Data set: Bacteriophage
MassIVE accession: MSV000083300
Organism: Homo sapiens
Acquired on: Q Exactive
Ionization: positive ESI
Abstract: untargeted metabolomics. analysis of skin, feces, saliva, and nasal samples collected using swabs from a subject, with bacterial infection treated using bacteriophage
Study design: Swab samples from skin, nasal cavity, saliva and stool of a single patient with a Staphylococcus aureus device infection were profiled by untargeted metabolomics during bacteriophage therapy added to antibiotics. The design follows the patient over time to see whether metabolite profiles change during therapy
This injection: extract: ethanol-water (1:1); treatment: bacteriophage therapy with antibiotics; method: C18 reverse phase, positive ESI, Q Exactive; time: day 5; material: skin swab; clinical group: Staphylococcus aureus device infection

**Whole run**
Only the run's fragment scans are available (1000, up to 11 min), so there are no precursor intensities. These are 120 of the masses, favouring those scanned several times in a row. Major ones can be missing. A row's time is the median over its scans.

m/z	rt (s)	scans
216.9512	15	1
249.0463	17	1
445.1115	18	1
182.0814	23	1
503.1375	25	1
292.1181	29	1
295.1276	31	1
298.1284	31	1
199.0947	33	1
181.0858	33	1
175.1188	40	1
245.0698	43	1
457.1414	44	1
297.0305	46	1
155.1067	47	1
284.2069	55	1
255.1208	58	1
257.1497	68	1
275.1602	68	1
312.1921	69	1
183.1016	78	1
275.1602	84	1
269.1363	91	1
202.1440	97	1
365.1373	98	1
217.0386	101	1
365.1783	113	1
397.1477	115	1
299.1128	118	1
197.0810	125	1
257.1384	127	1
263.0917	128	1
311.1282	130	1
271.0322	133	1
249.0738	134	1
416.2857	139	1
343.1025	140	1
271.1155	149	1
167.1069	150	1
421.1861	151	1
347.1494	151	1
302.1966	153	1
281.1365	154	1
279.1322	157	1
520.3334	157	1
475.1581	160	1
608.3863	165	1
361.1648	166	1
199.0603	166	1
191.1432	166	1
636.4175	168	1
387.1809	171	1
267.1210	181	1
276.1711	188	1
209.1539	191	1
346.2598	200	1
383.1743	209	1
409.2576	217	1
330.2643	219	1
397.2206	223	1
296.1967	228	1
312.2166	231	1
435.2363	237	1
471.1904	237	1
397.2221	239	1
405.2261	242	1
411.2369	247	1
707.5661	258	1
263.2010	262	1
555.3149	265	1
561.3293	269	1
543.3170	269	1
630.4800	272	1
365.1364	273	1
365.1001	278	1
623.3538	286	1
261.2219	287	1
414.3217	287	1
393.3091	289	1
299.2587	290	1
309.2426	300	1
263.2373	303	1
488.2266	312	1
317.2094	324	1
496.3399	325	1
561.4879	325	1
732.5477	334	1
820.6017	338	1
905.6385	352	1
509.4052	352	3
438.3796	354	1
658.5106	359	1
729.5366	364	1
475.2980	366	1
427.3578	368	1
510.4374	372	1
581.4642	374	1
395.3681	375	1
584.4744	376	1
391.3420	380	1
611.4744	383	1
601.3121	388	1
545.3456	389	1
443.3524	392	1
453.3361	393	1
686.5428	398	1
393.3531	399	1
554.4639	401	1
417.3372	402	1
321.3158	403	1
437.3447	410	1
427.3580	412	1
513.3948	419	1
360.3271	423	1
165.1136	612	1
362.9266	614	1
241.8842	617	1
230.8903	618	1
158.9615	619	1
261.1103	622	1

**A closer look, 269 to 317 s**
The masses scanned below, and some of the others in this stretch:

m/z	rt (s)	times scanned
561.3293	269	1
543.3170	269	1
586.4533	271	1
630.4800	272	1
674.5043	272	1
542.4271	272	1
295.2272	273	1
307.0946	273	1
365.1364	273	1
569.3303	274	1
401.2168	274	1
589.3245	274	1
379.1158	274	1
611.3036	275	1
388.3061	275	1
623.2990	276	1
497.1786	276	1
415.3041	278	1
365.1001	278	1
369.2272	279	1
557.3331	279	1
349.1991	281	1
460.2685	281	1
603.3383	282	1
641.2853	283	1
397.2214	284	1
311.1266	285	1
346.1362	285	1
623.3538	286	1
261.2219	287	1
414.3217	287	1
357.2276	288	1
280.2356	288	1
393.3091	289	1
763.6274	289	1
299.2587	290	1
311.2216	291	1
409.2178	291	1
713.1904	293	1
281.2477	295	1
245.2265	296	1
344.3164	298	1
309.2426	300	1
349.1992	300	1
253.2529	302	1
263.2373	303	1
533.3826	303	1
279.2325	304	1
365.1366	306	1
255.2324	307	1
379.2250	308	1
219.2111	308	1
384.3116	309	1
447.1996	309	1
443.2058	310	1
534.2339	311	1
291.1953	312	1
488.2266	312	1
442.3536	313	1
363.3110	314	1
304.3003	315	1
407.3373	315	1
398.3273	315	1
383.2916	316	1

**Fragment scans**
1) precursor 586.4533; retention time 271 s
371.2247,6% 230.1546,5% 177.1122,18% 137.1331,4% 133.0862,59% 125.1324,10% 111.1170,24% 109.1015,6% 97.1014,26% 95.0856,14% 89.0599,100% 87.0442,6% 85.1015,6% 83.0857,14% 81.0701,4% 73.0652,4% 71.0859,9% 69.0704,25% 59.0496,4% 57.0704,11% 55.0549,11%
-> C29H64NO10+; most likely C29H60O10 as [M+NH4]+. No structure assigned.
Peak formulas, by exact mass:
  m/z 230.1546 C15H20NO+
  m/z 177.1122 C8H17O4+
  m/z 137.1331 C10H17+
  m/z 133.0862 C6H13O3+
  m/z 125.1324 C9H17+
  m/z 111.1170 C8H15+
  m/z 109.1015 C8H13+
  m/z 97.1014 C7H13+
  m/z 95.0856 C7H11+
  m/z 89.0599 C4H9O2+
  m/z 87.0442 C4H7O2+
  m/z 85.1015 C6H13+
  m/z 83.0857 C6H11+
  m/z 81.0701 C6H9+
  m/z 71.0859 C5H11+
  m/z 69.0704 C5H9+
  m/z 57.0704 C4H9+
  m/z 55.0549 C4H7+
Candidates for C29H60O10 [M+NH4]+, with the chance of each:
  CCCCCCCCCCCC(O)COCCOCCOCCOCCOCCOCCOCCOCCO (in silico): 0.11
  CCCCCCCCCCCOCCOCCOCCOCCOCCOCCOCCOCCOCCO: 0.05
  other: 0.84

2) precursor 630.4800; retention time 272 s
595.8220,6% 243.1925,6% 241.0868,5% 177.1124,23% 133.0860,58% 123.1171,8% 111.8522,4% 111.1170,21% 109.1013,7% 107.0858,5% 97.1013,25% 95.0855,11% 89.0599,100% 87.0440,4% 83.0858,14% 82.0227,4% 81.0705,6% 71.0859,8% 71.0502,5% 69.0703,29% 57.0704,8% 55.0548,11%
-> C31H68NO11+; most likely C31H64O11 as [M+NH4]+. No structure assigned.
Peak formulas, by exact mass:
  m/z 177.1124 C8H17O4+
  m/z 133.0860 C6H13O3+
  m/z 123.1171 C9H15+
  m/z 111.1170 C8H15+
  m/z 109.1013 C8H13+
  m/z 107.0858 C8H11+
  m/z 97.1013 C7H13+
  m/z 95.0855 C7H11+
  m/z 89.0599 C4H9O2+
  m/z 87.0440 C4H7O2+
  m/z 83.0858 C6H11+
  m/z 81.0705 C6H9+
  m/z 71.0859 C5H11+
  m/z 71.0502 C4H7O+
  m/z 69.0703 C5H9+
  m/z 57.0704 C4H9+
  m/z 55.0548 C4H7+
Candidates for C31H64O11 [M+NH4]+, with the chance of each:
  CCCCCCCCCCCC(O)COCCOCCOCCOCCOCCOCCOCCOCCOCCO (in silico): 0.07
  CCCCCCCCCCCOCCOCCOCCOCCOCCOCCOCCOCCOCCOCCO: 0.03
  other: 0.90

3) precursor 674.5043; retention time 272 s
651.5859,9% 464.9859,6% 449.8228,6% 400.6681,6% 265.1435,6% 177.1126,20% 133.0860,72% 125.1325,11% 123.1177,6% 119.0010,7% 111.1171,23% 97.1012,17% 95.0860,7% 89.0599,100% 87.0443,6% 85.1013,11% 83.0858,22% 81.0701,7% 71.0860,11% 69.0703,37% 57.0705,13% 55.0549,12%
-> [M+NH4]+ of C33H68O12; a weak lead is CCCCCCCCCCCOCCOCCOCCOCCOCCOCCOCCOCCOCCOCCOCCO or something close to it.
Peak formulas, by exact mass:
  m/z 265.1435 C15H21O4+
  m/z 177.1126 C8H17O4+
  m/z 133.0860 C6H13O3+
  m/z 125.1325 C9H17+
  m/z 123.1177 C9H15+
  m/z 111.1171 C8H15+
  m/z 97.1012 C7H13+
  m/z 95.0860 C7H11+
  m/z 89.0599 C4H9O2+
  m/z 87.0443 C4H7O2+
  m/z 85.1013 C6H13+
  m/z 83.0858 C6H11+
  m/z 81.0701 C6H9+
  m/z 71.0860 C5H11+
  m/z 69.0703 C5H9+
  m/z 57.0705 C4H9+
  m/z 55.0549 C4H7+

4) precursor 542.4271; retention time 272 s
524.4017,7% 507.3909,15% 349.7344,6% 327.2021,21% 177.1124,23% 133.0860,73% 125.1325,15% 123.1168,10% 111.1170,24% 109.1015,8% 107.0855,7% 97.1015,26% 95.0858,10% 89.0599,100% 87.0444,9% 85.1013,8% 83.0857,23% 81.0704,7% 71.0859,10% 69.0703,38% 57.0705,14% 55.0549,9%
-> C27H60NO9+; most likely C27H56O9 as [M+NH4]+. No structure assigned. Class: Organooxygen compounds.
Peak formulas, by exact mass:
  m/z 507.3909 C27H55O8+
  m/z 327.2021 C14H31O8+
  m/z 177.1124 C8H17O4+
  m/z 133.0860 C6H13O3+
  m/z 125.1325 C9H17+
  m/z 123.1168 C9H15+
  m/z 111.1170 C8H15+
  m/z 109.1015 C8H13+
  m/z 107.0855 C8H11+
  m/z 97.1015 C7H13+
  m/z 95.0858 C7H11+
  m/z 89.0599 C4H9O2+
  m/z 87.0444 C4H7O2+
  m/z 85.1013 C6H13+
  m/z 83.0857 C6H11+
  m/z 81.0704 C6H9+
  m/z 71.0859 C5H11+
  m/z 69.0703 C5H9+
  m/z 57.0705 C4H9+
  m/z 55.0549 C4H7+
Candidates for C27H56O9 [M+NH4]+, with the chance of each:
  CCCCCCCCCCCC(O)COCCOCCOCCOCCOCCOCCOCCO (in silico): 0.09
  CCCCCCCCCCCCOCOCCOCCOCCOCCOCCOCCOCCO: 0.05
  other: 0.86

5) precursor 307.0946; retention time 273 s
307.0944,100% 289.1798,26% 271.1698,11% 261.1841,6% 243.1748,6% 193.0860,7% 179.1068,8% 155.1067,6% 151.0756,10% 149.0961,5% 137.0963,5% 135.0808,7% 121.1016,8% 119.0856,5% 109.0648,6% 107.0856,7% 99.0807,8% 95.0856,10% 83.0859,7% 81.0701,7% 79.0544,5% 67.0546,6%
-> C17H16NaO4+; most likely C17H16O4 as [M+Na]+. No structure assigned. A better scan would help confirm this.
Peak formulas, by exact mass:
  m/z 307.0944 C17H16NaO4+ precursor
  m/z 193.0860 C11H13O3+
  m/z 151.0756 C9H11O2+
  m/z 149.0961 C10H13O+
  m/z 137.0963 C9H13O+
  m/z 135.0808 C9H11O+
  m/z 121.1016 C9H13+
  m/z 119.0856 C9H11+
  m/z 109.0648 C7H9O+
  m/z 107.0856 C8H11+
  m/z 99.0807 C6H11O+
  m/z 95.0856 C7H11+
  m/z 83.0859 C6H11+
  m/z 81.0701 C6H9+
  m/z 79.0544 C6H7+
  m/z 67.0546 C5H7+

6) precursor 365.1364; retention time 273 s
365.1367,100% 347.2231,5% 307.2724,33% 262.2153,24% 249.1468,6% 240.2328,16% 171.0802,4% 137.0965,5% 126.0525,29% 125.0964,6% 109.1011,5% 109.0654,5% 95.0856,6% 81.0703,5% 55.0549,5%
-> Tentative composition C20H22NaO5+. A better scan would help confirm this.

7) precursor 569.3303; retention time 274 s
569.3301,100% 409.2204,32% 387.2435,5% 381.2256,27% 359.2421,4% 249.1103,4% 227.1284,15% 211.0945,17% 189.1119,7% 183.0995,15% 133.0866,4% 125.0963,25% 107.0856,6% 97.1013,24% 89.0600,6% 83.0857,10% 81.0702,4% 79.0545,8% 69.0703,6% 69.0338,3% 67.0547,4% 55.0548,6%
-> Tentative composition C28H50NaO10+.
Peak formulas, by exact mass:
  m/z 569.3301 C28H50NaO10+ precursor
  m/z 409.2204 C20H34NaO7+
  m/z 381.2256 C19H34NaO6+
  m/z 249.1103 C12H18NaO4+
  m/z 227.1284 C12H19O4+
  m/z 211.0945 C9H16NaO4+
  m/z 189.1119 C9H17O4+
  m/z 183.0995 C8H16NaO3+
  m/z 133.0866 C6H13O3+
  m/z 125.0963 C8H13O+
  m/z 107.0856 C8H11+
  m/z 97.1013 C7H13+
  m/z 89.0600 C4H9O2+
  m/z 83.0857 C6H11+
  m/z 81.0702 C6H9+
  m/z 79.0545 C6H7+
  m/z 69.0703 C5H9+
  m/z 69.0338 C4H5O+
  m/z 67.0547 C5H7+
  m/z 55.0548 C4H7+

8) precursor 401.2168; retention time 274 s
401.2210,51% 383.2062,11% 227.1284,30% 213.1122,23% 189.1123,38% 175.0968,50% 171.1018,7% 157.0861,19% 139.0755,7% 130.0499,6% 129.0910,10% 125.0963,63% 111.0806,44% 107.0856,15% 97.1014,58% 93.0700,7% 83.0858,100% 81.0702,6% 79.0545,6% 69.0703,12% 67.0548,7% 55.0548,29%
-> Neutral losses: H2O to 383.2062. Tentative formulas, best first: C20H33O8+ 0.72. Under C20H33O8+: fragment formulas: 383.2062 C20H31O7+, 227.1284 C12H19O4+, 213.1122 C11H17O4+, 189.1123 C9H17O4+, 175.0968 C8H15O4+, 171.1018 C9H15O3+, 157.0861 C8H13O3+, 139.0755 C8H11O2+, 129.0910 C7H13O2+, 125.0963 C8H13O+, 111.0806 C7H11O+, 107.0856 C8H11+, 97.1014 C7H13+, 93.0700 C7H9+, 83.0858 C6H11+, 81.0702 C6H9+, 79.0545 C6H7+, 69.0703 C5H9+, 67.0548 C5H7+, 55.0548 C4H7+.

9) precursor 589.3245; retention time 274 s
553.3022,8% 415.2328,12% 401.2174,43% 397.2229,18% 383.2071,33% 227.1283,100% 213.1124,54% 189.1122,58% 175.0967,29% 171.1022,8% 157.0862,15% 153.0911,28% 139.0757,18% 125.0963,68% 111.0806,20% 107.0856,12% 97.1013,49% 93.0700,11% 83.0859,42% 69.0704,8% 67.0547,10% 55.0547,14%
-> Tentative composition C29H49O12+.
Peak formulas, by exact mass:
  m/z 553.3022 C29H45O10+
  m/z 415.2328 C21H35O8+
  m/z 401.2174 C20H33O8+
  m/z 397.2229 C21H33O7+
  m/z 383.2071 C20H31O7+
  m/z 227.1283 C12H19O4+
  m/z 213.1124 C11H17O4+
  m/z 189.1122 C9H17O4+
  m/z 175.0967 C8H15O4+
  m/z 171.1022 C9H15O3+
  m/z 157.0862 C8H13O3+
  m/z 153.0911 C9H13O2+
  m/z 139.0757 C8H11O2+
  m/z 125.0963 C8H13O+
  m/z 111.0806 C7H11O+
  m/z 107.0856 C8H11+
  m/z 97.1013 C7H13+
  m/z 93.0700 C7H9+
  m/z 83.0859 C6H11+
  m/z 69.0704 C5H9+
  m/z 67.0547 C5H7+
  m/z 55.0547 C4H7+

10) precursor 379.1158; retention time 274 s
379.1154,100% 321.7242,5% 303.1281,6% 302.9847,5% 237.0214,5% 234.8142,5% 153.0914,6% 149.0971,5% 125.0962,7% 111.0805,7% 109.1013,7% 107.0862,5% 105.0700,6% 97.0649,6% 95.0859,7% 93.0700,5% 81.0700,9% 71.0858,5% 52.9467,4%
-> Tentative composition C20H20NaO6+.
Peak formulas, by exact mass:
  m/z 379.1154 C20H20NaO6+ precursor
  m/z 153.0914 C9H13O2+
  m/z 149.0971 C10H13O+
  m/z 125.0962 C8H13O+
  m/z 111.0805 C7H11O+
  m/z 109.1013 C8H13+
  m/z 107.0862 C8H11+
  m/z 105.0700 C8H9+
  m/z 97.0649 C6H9O+
  m/z 95.0859 C7H11+
  m/z 93.0700 C7H9+
  m/z 81.0700 C6H9+
  m/z 71.0858 C5H11+

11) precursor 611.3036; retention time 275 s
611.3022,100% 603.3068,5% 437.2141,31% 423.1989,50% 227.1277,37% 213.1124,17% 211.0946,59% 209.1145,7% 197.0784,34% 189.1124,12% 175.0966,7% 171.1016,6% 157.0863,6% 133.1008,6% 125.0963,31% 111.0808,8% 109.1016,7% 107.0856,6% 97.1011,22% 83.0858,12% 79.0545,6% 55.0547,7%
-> Tentative composition C29H48NaO12+.
Peak formulas, by exact mass:
  m/z 611.3022 C29H48NaO12+ precursor
  m/z 437.2141 C21H34NaO8+
  m/z 423.1989 C20H32NaO8+
  m/z 227.1277 C12H19O4+
  m/z 213.1124 C11H17O4+
  m/z 211.0946 C9H16NaO4+
  m/z 209.1145 C10H18NaO3+
  m/z 197.0784 C8H14NaO4+
  m/z 189.1124 C9H17O4+
  m/z 175.0966 C8H15O4+
  m/z 171.1016 C9H15O3+
  m/z 157.0863 C8H13O3+
  m/z 133.1008 C10H13+
  m/z 125.0963 C8H13O+
  m/z 111.0808 C7H11O+
  m/z 109.1016 C8H13+
  m/z 107.0856 C8H11+
  m/z 97.1011 C7H13+
  m/z 83.0858 C6H11+
  m/z 79.0545 C6H7+
  m/z 55.0547 C4H7+

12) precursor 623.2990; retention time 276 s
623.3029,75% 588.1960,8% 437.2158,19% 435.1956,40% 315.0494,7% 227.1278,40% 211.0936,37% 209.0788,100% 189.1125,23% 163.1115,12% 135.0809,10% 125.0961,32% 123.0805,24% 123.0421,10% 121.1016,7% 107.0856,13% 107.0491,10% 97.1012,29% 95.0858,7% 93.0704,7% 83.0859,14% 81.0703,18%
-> Fragments with one fitting formula: 135.0809 C9H11O+, 125.0961 C8H13O+, 123.0805 C8H11O+, 121.1016 C9H13+, 107.0856 C8H11+, 107.0491 C7H7O+, 97.1012 C7H13+, 95.0858 C7H11+, 93.0704 C7H9+, 83.0859 C6H11+, 81.0703 C6H9+.

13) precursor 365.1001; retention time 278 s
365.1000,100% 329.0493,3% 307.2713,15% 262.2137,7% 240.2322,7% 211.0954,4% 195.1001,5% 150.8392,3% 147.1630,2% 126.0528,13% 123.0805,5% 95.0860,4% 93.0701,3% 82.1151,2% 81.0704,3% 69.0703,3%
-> Tentative composition C19H18NaO6+. A better scan would help confirm this.

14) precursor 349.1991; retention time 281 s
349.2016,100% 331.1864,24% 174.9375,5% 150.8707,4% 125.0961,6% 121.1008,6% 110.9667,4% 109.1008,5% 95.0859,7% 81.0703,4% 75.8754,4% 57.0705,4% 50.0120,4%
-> Fragments with one fitting formula: 125.0961 C8H13O+, 121.1008 C9H13+, 109.1008 C8H13+, 95.0859 C7H11+, 81.0703 C6H9+, 57.0705 C4H9+.

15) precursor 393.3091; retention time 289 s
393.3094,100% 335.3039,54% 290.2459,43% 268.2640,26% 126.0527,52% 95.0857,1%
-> Likely Myristamidopropyl betaine, CCCCCCCCCCCCCC(=O)NCCC[N+](C)(C)CC(=O)[O-] or a close isomer (C21H42N2O3, [M+Na]+). Class: Carboxylic acids and derivatives.
Peak formulas, by exact mass:
  m/z 393.3094 C21H42N2NaO3+ precursor
  m/z 335.3039 C19H40N2NaO+
  m/z 290.2459 C17H33NNaO+
  m/z 268.2640 C17H34NO+
  m/z 126.0527 C4H9NNaO2+

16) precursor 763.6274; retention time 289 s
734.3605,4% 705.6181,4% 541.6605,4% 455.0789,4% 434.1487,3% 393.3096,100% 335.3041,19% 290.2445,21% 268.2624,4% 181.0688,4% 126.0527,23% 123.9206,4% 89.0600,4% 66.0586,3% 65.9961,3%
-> Elutes with scan 15, and the two masses fit one molecule, C21H42N2O3, as [M+Na]+ there and [2M+Na]+ here. So this ion is probably C42H84N4NaO6+.
Peak formulas, by exact mass:
  m/z 393.3096 C21H42N2NaO3+
  m/z 335.3041 C19H40N2NaO+
  m/z 290.2445 C14H32N3O3+
  m/z 126.0527 C4H9NNaO2+

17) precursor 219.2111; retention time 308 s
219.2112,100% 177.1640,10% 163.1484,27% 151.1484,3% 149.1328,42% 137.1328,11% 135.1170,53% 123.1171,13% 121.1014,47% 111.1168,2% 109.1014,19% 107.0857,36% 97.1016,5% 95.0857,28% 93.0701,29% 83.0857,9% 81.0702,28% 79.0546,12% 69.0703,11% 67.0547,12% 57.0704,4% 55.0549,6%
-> The ion is C16H27+.
Peak formulas, by exact mass:
  m/z 219.2112 C16H27+ precursor
  m/z 177.1640 C13H21+
  m/z 163.1484 C12H19+
  m/z 151.1484 C11H19+
  m/z 149.1328 C11H17+
  m/z 137.1328 C10H17+
  m/z 135.1170 C10H15+
  m/z 123.1171 C9H15+
  m/z 121.1014 C9H13+
  m/z 111.1168 C8H15+
  m/z 109.1014 C8H13+
  m/z 107.0857 C8H11+
  m/z 97.1016 C7H13+
  m/z 95.0857 C7H11+
  m/z 93.0701 C7H9+
  m/z 83.0857 C6H11+
  m/z 81.0702 C6H9+
  m/z 79.0546 C6H7+
  m/z 69.0703 C5H9+
  m/z 67.0547 C5H7+
  m/z 57.0704 C4H9+
  m/z 55.0549 C4H7+

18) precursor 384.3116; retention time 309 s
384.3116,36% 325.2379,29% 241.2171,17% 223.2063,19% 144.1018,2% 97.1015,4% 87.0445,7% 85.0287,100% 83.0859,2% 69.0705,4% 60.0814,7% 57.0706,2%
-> Fragments are those of a acylcarnitine. Mass fits CAR 15:1, C22H41NO4, as [M+H]+.
Peak formulas, by exact mass:
  m/z 384.3116 C22H42NO4+ precursor
  m/z 325.2379 C19H33O4+
  m/z 241.2171 C15H29O2+
  m/z 223.2063 C15H27O+
  m/z 87.0445 C4H7O2+
  m/z 85.0287 C4H5O2+
  m/z 69.0705 C5H9+
  m/z 60.0814 C3H10N+

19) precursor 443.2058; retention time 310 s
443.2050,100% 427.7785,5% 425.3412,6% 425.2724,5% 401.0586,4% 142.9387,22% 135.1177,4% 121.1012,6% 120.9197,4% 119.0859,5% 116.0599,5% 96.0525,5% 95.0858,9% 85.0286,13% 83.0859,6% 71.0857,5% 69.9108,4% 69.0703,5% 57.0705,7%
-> Fragments with one fitting formula: 135.1177 C10H15+, 121.1012 C9H13+, 119.0859 C9H11+, 95.0858 C7H11+, 85.0286 C4H5O2+, 83.0859 C6H11+, 71.0857 C5H11+, 69.0703 C5H9+, 57.0705 C4H9+.

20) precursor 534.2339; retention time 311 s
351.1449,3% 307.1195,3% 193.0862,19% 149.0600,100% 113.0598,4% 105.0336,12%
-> C27H36NO10+; most likely C27H32O10 as [M+NH4]+. No structure assigned. Class: Benzene and substituted derivatives.
Peak formulas, by exact mass:
  m/z 193.0862 C11H13O3+
  m/z 149.0600 C9H9O2+
  m/z 105.0336 C7H5O+
Candidates for C27H32O10 [M+NH4]+, with the chance of each:
  O=C(CCCC(=O)OCCOCCOC(=O)c1ccccc1)OCCOCCOC(=O)c1ccccc1 (in silico): 0.20
  other: 0.80

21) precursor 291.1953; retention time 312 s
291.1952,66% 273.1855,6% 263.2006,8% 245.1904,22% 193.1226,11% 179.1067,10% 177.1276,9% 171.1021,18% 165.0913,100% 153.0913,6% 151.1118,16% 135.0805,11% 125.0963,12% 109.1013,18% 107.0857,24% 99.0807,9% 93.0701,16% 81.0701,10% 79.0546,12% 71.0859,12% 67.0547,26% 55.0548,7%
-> The ion is C18H27O3+.
Peak formulas, by exact mass:
  m/z 291.1952 C18H27O3+ precursor
  m/z 273.1855 C18H25O2+
  m/z 263.2006 C17H27O2+
  m/z 245.1904 C17H25O+
  m/z 193.1226 C12H17O2+
  m/z 179.1067 C11H15O2+
  m/z 177.1276 C12H17O+
  m/z 171.1021 C9H15O3+
  m/z 165.0913 C10H13O2+
  m/z 153.0913 C9H13O2+
  m/z 151.1118 C10H15O+
  m/z 135.0805 C9H11O+
  m/z 125.0963 C8H13O+
  m/z 109.1013 C8H13+
  m/z 107.0857 C8H11+
  m/z 99.0807 C6H11O+
  m/z 93.0701 C7H9+
  m/z 81.0701 C6H9+
  m/z 79.0546 C6H7+
  m/z 71.0859 C5H11+
  m/z 67.0547 C5H7+
  m/z 55.0548 C4H7+

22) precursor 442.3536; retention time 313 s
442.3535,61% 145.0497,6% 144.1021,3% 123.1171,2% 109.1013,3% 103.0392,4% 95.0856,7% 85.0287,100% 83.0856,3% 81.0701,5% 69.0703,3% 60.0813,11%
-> [M+H]+ of CAR 18:1;O, C25H47NO5 (rule-based lipid annotation).
Peak formulas, by exact mass:
  m/z 442.3535 C25H48NO5+ precursor
  m/z 145.0497 C6H9O4+
  m/z 95.0856 C7H11+
  m/z 85.0287 C4H5O2+
  m/z 81.0701 C6H9+
  m/z 60.0813 C3H10N+

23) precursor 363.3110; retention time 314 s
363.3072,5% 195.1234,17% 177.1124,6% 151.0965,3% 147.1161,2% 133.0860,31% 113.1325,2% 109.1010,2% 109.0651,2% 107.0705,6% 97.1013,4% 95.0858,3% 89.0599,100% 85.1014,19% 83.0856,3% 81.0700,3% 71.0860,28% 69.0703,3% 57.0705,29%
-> Tentative: 3,6,9,12-Tetraoxatetracosan-1-ol (C20H42O5, [M+H]+), CCCCCCCCCCCCOCCOCCOCCOCCO, or a close isomer. Chain isomers are possible.
Peak formulas, by exact mass:
  m/z 363.3072 C20H43O5+ precursor
  m/z 195.1234 C8H19O5+
  m/z 151.0965 C6H15O4+
  m/z 113.1325 C8H17+
  m/z 107.0705 C4H11O3+
  m/z 97.1013 C7H13+
  m/z 85.1014 C6H13+
  m/z 83.0856 C6H11+
  m/z 71.0860 C5H11+
  m/z 69.0703 C5H9+
  m/z 57.0705 C4H9+

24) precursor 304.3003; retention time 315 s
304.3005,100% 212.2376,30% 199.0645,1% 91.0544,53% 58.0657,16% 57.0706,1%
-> The ion is C21H38N+. Class: Benzene and substituted derivatives.
Peak formulas, by exact mass:
  m/z 304.3005 C21H38N+ precursor
  m/z 212.2376 C14H30N+
  m/z 91.0544 C7H7+
  m/z 58.0657 C3H8N+

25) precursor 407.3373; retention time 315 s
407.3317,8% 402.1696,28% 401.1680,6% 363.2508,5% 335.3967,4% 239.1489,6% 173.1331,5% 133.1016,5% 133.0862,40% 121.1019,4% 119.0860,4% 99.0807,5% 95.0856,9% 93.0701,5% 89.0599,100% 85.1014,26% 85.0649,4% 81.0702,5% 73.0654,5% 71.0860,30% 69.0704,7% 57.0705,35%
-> C22H46O6, [M+H]+: Laureth-5 or an isomer (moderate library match). CCCCCCCCCCCCOCCOCCOCCOCCOCCO Branching and double-bond position are not determined by this spectrum. (Organooxygen compounds).
Peak formulas, by exact mass:
  m/z 239.1489 C10H23O6+
  m/z 85.1014 C6H13+
  m/z 73.0654 C4H9O+
  m/z 71.0860 C5H11+
  m/z 69.0704 C5H9+
  m/z 57.0705 C4H9+

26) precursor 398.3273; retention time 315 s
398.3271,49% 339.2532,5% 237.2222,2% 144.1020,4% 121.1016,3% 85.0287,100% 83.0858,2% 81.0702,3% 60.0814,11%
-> The ion is C23H44NO4+. Class: Fatty Acyls.
Peak formulas, by exact mass:
  m/z 398.3271 C23H44NO4+ precursor
  m/z 339.2532 C20H35O4+
  m/z 85.0287 C4H5O2+
  m/z 60.0814 C3H10N+

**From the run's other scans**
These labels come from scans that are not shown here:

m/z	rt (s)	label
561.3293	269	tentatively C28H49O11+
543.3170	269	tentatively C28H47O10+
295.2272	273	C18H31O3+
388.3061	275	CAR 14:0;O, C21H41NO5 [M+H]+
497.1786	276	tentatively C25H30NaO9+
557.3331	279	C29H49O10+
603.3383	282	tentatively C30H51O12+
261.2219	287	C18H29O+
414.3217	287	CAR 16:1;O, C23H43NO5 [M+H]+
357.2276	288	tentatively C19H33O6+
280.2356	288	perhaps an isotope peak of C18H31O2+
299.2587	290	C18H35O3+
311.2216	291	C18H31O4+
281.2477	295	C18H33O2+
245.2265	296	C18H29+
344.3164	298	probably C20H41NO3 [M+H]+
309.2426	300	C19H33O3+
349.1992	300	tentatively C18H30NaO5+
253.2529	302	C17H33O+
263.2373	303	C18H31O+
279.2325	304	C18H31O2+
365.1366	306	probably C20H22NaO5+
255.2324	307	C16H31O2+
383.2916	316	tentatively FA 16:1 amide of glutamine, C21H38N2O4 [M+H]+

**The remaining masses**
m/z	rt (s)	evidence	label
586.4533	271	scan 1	probably C29H60O10 [M+NH4]+, in a PEG-type series, so probably a contaminant
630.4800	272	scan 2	probably C31H64O11 [M+NH4]+, in a PEG-type series, so probably a contaminant
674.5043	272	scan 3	tentatively CCCCCCCCCCCOCCOCCOCCOCCOCCOCCOCCOCCOCCOCCOCCO or an isomer, C33H68O12 [M+NH4]+, usually a lab contaminant
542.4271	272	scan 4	probably C27H56O9 [M+NH4]+, in a PEG-type series, so probably a contaminant
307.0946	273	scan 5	probably C17H16O4 [M+Na]+
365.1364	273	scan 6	tentatively C20H22NaO5+
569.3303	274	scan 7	tentatively C28H50NaO10+
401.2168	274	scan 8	not assigned
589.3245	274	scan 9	tentatively C29H49O12+
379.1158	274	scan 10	tentatively C20H20NaO6+
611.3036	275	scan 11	tentatively C29H48NaO12+
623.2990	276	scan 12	not assigned
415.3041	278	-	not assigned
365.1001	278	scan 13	tentatively C19H18NaO6+
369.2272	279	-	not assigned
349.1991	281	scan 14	not assigned
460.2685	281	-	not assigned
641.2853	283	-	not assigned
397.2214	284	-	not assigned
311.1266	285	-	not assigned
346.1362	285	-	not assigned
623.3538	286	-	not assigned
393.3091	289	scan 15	likely Myristamidopropyl betaine or an isomer, C21H42N2O3 [M+Na]+, usually a lab contaminant
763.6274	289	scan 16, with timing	probably [2M+Na]+ of the molecule that gives 393.3091 (likely Myristamidopropyl betaine or an isomer), usually a lab contaminant
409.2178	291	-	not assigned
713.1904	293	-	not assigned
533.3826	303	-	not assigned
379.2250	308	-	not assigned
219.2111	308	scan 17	C16H27+
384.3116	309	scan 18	CAR 15:1, C22H41NO4 [M+H]+
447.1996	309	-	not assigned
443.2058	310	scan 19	not assigned
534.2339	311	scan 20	probably C27H32O10 [M+NH4]+
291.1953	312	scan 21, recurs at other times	C18H27O3+ (perhaps background, or a peak's tail)
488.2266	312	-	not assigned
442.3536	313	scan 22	CAR 18:1;O, C25H47NO5 [M+H]+
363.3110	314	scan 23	tentatively 3,6,9,12-Tetraoxatetracosan-1-ol or an isomer, C20H42O5 [M+H]+, usually a lab contaminant
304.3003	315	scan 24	C21H38N+
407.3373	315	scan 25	tentatively Laureth-5 or an isomer, C22H46O6 [M+H]+, usually a lab contaminant
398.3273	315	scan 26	C23H44NO4+

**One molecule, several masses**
- At 289 s, 2 masses probably come from one molecule, likely Myristamidopropyl betaine or an isomer (C21H42N2O3), usually a lab contaminant: 393.3091 [M+Na]+ and 763.6274 [2M+Na]+.